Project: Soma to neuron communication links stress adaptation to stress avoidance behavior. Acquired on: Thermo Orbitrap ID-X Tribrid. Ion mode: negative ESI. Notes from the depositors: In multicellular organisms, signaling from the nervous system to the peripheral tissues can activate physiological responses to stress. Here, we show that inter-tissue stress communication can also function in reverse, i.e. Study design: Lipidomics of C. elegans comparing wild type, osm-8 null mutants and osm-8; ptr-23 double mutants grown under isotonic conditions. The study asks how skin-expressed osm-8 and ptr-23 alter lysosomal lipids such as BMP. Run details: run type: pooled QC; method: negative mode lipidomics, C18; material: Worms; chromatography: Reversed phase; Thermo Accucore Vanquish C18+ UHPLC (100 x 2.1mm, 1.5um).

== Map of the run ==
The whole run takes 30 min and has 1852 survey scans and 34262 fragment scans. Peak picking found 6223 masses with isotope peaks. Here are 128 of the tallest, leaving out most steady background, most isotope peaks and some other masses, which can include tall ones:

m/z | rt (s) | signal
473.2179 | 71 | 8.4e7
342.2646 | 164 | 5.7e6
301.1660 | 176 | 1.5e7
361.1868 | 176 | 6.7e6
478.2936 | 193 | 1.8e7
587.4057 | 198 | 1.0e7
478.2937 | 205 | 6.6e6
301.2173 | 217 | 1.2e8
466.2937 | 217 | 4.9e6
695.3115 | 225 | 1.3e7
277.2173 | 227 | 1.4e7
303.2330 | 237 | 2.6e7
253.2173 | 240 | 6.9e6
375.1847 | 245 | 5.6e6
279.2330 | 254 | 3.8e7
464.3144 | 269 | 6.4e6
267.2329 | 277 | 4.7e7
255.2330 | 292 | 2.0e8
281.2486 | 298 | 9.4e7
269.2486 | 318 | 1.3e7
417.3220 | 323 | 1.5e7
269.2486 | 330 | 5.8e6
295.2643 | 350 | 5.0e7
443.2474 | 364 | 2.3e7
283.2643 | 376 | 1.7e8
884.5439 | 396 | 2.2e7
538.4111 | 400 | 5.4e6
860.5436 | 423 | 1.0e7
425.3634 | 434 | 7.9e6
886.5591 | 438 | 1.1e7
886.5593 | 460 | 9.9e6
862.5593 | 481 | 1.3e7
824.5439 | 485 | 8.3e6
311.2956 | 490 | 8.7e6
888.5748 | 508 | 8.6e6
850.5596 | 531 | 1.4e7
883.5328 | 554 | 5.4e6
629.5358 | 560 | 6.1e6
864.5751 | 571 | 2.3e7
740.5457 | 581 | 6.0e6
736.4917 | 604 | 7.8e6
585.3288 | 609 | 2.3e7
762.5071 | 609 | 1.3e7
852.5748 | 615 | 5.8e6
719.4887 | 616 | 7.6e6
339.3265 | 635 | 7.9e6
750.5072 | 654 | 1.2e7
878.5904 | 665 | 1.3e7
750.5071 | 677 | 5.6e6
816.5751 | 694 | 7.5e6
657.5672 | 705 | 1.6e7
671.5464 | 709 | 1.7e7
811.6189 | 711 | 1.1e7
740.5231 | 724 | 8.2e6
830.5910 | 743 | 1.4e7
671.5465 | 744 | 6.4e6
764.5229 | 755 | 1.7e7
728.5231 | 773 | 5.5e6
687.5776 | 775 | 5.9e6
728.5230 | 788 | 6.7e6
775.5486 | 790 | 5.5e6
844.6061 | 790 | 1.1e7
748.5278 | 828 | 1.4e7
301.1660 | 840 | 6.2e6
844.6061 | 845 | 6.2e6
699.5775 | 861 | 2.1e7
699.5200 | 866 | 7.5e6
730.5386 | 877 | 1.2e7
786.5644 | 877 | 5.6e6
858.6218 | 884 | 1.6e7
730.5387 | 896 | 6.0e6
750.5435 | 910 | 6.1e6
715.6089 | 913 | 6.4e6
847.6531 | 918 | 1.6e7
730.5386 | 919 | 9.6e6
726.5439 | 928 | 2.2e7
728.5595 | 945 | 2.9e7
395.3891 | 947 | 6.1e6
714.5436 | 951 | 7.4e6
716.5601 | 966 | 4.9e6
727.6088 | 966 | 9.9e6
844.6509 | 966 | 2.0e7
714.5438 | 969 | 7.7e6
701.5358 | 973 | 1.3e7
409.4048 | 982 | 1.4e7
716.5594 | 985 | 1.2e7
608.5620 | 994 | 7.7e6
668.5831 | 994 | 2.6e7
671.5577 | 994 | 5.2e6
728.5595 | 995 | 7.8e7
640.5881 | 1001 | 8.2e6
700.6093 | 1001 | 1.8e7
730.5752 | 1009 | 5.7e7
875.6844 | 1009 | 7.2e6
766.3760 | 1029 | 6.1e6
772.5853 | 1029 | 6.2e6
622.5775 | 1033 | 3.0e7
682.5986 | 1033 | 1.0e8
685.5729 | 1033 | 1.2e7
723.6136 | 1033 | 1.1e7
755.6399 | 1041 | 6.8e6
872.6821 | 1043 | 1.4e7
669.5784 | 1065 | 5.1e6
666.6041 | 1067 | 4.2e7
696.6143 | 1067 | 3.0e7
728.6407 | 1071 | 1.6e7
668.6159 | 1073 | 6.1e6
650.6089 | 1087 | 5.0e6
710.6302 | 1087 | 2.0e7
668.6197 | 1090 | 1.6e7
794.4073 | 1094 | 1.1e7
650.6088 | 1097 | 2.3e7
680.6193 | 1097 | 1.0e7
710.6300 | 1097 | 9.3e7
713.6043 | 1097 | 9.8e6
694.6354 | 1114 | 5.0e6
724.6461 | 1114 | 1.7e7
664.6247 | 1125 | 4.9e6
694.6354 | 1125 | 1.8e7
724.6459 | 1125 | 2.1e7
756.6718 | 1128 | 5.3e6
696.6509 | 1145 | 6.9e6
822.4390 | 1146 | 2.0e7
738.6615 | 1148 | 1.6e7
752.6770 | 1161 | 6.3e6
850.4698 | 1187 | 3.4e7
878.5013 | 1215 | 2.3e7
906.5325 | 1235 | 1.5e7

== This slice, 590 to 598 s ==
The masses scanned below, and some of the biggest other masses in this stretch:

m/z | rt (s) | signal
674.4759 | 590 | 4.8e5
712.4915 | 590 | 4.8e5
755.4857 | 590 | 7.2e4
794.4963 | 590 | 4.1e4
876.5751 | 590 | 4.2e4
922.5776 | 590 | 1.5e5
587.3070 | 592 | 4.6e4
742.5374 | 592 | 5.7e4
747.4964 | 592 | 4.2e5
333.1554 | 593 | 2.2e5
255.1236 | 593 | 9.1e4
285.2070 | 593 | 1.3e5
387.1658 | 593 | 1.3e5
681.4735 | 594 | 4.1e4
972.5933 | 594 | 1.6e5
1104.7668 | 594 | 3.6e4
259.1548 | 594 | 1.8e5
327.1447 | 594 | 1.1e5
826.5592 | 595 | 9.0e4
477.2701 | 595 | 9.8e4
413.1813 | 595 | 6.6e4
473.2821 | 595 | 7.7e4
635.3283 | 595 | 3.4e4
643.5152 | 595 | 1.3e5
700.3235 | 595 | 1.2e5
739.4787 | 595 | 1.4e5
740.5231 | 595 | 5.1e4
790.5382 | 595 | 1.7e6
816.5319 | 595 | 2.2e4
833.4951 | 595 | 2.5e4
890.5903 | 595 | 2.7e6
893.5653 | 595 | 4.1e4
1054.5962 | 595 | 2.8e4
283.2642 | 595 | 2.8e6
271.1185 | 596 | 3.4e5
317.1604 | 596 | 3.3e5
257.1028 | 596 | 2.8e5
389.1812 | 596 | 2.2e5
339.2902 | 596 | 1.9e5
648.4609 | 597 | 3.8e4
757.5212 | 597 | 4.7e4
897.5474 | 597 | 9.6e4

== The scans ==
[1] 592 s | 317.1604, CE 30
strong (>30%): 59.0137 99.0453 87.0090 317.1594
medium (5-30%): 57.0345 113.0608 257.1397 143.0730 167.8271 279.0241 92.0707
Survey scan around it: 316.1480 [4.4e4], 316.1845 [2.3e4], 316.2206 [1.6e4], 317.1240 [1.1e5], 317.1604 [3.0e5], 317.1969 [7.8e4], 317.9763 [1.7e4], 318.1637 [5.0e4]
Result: Composition C15H25O7-; not identified further. (p = 0.92).
Annotated peaks:
57.0345 C3H5O-
59.0137 C2H3O2-
87.0090 C3H3O3-
99.0453 C5H7O2-
113.0608 C6H9O2-
257.1397 C13H21O5- (C2H4O2 lost)
317.1594 C15H25O7- precursor

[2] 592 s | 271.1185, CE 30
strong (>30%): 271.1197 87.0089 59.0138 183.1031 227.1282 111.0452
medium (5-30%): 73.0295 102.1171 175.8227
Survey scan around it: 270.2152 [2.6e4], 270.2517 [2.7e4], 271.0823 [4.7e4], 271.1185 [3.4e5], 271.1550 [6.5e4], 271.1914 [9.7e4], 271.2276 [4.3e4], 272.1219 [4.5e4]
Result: Composition C13H19O6-; not identified further. (p = 0.99).
Annotated peaks:
59.0138 C2H3O2-
73.0295 C3H5O2-
87.0089 C3H3O3-
111.0452 C6H7O2-
183.1031 C10H15O3- (C3H4O3 lost)
227.1282 C12H19O4- (CO2 lost)
271.1197 C13H19O6- precursor

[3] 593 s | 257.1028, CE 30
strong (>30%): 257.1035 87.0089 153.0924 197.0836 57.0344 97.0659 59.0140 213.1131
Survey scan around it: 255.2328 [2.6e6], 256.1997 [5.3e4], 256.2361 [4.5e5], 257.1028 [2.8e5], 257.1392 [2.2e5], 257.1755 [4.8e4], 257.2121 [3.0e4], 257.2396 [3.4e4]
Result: Composition C12H17O6-; not identified further. (p = 0.99).
Annotated peaks:
57.0344 C3H5O-
59.0140 C2H3O2-
87.0089 C3H3O3-
97.0659 C6H9O-
153.0924 C9H13O2-
213.1131 C11H17O4- (CO2 lost)
257.1035 C12H17O6- precursor

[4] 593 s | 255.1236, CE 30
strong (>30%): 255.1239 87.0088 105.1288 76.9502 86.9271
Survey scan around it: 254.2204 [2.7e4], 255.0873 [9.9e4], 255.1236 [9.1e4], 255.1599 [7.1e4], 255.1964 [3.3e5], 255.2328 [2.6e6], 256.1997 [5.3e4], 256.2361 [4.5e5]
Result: Best ion formula, uncertain: C13H19O5-. The spectrum may be mixed.

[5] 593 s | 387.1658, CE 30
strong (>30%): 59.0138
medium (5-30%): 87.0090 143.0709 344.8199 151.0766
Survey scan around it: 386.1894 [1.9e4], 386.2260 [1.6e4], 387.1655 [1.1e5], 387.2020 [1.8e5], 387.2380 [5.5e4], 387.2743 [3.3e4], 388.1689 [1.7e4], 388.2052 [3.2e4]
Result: Composition C18H27O9-; not identified further. (p = 0.90).
Annotated peaks:
59.0138 C2H3O2-
87.0090 C3H3O3-
143.0709 C7H11O3-
151.0766 C9H11O2-

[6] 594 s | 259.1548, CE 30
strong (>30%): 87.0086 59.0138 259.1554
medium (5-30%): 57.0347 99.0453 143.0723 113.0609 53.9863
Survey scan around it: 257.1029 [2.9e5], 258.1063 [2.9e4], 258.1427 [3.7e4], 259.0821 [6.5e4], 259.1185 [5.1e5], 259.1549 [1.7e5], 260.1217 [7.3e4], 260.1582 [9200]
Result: Composition C13H23O5-; not identified further. (p = 1.00).
Annotated peaks:
57.0347 C3H5O-
59.0138 C2H3O2-
87.0086 C3H3O3-
99.0453 C5H7O2-
113.0609 C6H9O2-
143.0723 C7H11O3-
259.1554 C13H23O5- precursor

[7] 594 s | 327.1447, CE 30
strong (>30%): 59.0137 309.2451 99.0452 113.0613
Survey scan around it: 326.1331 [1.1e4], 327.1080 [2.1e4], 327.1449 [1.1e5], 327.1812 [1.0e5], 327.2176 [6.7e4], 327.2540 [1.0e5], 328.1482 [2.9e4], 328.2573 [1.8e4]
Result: Best ion formula, uncertain: C16H23O7-. This scan alone may not settle the call. (p = 0.77) The spectrum may be mixed.
Annotated peaks:
59.0137 C2H3O2-
99.0452 C5H7O2-
113.0613 C6H9O2-

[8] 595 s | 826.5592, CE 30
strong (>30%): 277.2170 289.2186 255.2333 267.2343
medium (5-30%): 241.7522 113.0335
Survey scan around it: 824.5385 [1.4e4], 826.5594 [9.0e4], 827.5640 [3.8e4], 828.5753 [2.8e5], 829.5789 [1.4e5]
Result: C45H81NO10P-; most likely C44H80NO8P as [M+HCOO]-. No structure assigned. (p = 0.93).
Annotated peaks:
255.2333 C16H31O2-
277.2170 C18H29O2-

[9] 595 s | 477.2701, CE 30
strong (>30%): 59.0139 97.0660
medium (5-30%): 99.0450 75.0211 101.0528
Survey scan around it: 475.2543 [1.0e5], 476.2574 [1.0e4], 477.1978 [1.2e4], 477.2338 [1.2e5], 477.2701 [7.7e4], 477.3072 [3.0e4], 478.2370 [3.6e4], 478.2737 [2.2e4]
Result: Best ion formula, uncertain: C23H41O10-. Another ion of the same compound would help confirm this. (p = 0.74) The spectrum may be mixed.
Annotated peaks:
59.0139 C2H3O2-
97.0660 C6H9O-
99.0450 C5H7O2-

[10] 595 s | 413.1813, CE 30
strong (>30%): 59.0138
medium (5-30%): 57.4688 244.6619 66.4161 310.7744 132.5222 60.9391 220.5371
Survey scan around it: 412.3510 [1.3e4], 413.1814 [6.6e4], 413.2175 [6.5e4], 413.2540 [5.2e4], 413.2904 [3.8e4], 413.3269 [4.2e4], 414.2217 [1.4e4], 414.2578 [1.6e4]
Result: Best ion formula, uncertain: C20H29O9-. Some main peaks are unassigned, so the spectrum may be mixed. The spectrum may be mixed.

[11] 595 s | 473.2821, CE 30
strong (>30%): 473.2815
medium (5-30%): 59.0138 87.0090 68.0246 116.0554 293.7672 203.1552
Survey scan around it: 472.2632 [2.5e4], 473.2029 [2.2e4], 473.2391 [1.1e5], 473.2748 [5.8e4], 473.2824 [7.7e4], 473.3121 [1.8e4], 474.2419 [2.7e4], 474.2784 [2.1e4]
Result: No confident formula. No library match. The spectrum may be mixed.

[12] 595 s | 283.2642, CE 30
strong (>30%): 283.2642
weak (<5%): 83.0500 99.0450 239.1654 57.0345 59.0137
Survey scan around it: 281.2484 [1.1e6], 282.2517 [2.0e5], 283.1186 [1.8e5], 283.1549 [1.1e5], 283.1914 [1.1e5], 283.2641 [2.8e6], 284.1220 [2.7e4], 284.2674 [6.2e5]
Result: Composition C18H35O2-; not identified further. (p = 1.00). Class: Fatty Acyls. Possibly formed in the source.
Annotated peaks:
57.0345 C3H5O-
59.0137 C2H3O2-
83.0500 C5H7O-
99.0450 C5H7O2-
283.2642 C18H35O2- precursor

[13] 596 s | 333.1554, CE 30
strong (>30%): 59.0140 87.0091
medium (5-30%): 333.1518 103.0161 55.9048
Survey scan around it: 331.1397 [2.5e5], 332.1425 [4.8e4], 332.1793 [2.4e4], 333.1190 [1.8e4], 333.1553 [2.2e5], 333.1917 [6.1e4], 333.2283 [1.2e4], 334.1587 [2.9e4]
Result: Composition C15H25O8-; not identified further. (p = 0.91).
Annotated peaks:
59.0140 C2H3O2-
87.0091 C3H3O3-
333.1518 C15H25O8- precursor

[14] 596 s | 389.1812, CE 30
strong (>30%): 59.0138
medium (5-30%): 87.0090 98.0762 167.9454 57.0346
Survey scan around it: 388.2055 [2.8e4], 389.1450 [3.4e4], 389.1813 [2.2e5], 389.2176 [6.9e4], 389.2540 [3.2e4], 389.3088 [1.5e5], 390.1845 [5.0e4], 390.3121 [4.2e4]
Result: Composition C18H29O9-; not identified further. (p = 0.99).
Annotated peaks:
57.0346 C3H5O-
59.0138 C2H3O2-
87.0090 C3H3O3-

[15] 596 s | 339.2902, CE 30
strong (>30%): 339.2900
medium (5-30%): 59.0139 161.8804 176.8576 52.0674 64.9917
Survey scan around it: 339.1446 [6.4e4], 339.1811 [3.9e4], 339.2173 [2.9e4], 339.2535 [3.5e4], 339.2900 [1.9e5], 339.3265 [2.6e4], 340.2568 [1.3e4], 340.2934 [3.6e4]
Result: Best ion formula, uncertain: C21H39O3-. The spectrum may be mixed.

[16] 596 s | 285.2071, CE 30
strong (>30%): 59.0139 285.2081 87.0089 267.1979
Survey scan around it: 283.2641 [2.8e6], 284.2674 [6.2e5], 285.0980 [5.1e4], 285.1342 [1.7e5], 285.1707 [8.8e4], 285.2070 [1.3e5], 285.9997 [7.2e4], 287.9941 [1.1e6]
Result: Composition C16H29O4-; not identified further. (p = 1.00).
Annotated peaks:
59.0139 C2H3O2-
87.0089 C3H3O3-
285.2081 C16H29O4- precursor

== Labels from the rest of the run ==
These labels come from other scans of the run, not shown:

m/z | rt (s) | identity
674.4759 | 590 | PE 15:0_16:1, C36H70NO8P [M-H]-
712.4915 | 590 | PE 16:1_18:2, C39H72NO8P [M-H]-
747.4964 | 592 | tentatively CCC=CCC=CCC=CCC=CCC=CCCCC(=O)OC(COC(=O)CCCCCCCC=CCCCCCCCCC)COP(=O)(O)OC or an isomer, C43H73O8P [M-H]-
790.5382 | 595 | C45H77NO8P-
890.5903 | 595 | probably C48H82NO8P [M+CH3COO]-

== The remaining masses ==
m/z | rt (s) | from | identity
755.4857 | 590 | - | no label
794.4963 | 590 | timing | probably [M-H+CH3COONa]- of the molecule that gives 712.4915 (PE 16:1_18:2)
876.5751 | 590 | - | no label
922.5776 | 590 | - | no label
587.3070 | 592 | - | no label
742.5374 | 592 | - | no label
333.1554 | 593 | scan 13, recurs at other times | C15H25O8- (perhaps background, or a peak's tail)
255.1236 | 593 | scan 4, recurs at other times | tentatively C13H19O5- (the spectrum may be mixed) (perhaps background, or a peak's tail)
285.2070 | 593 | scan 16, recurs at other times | C16H29O4- (perhaps background, or a peak's tail)
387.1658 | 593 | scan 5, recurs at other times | C18H27O9- (perhaps background, or a peak's tail)
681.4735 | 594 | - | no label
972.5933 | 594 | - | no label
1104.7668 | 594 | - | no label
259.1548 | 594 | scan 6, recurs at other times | C13H23O5- (perhaps background, or a peak's tail)
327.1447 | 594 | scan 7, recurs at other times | tentatively C16H23O7- (the spectrum may be mixed) (perhaps background, or a peak's tail)
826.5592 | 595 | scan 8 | probably C44H80NO8P [M+HCOO]-
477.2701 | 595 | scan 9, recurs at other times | tentatively C23H41O10- (the spectrum may be mixed) (perhaps background, or a peak's tail)
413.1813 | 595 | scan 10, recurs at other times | tentatively C20H29O9- (the spectrum may be mixed) (perhaps background, or a peak's tail)
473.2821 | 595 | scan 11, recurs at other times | no label (perhaps background, or a peak's tail)
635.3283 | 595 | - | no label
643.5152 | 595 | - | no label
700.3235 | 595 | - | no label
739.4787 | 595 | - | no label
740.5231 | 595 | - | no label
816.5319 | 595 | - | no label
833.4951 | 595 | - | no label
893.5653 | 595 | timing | probably [M+NO3]- of the molecule that gives 890.5903 (C48H82NO8P)
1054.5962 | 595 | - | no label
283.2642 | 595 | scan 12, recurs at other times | C18H35O2- (perhaps background, or a peak's tail)
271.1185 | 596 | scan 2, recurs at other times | C13H19O6- (perhaps background, or a peak's tail)
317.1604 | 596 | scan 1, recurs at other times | C15H25O7- (perhaps background, or a peak's tail)
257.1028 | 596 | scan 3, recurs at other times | C12H17O6- (perhaps background, or a peak's tail)
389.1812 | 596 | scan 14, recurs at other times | C18H29O9- (perhaps background, or a peak's tail)
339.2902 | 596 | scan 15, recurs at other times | tentatively C21H39O3- (the spectrum may be mixed) (perhaps background, or a peak's tail)
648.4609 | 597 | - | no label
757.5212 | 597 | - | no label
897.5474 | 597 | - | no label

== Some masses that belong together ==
- At 590 s, 2 masses probably come from one molecule, PE 16:1_18:2 (C39H72NO8P): 712.4915 [M-H]- and 794.4963 [M-H+CH3COONa]-.
- At 595 s, 2 masses probably come from one molecule, C48H82NO8P: 890.5903 [M+CH3COO]- and 893.5653 [M+NO3]-.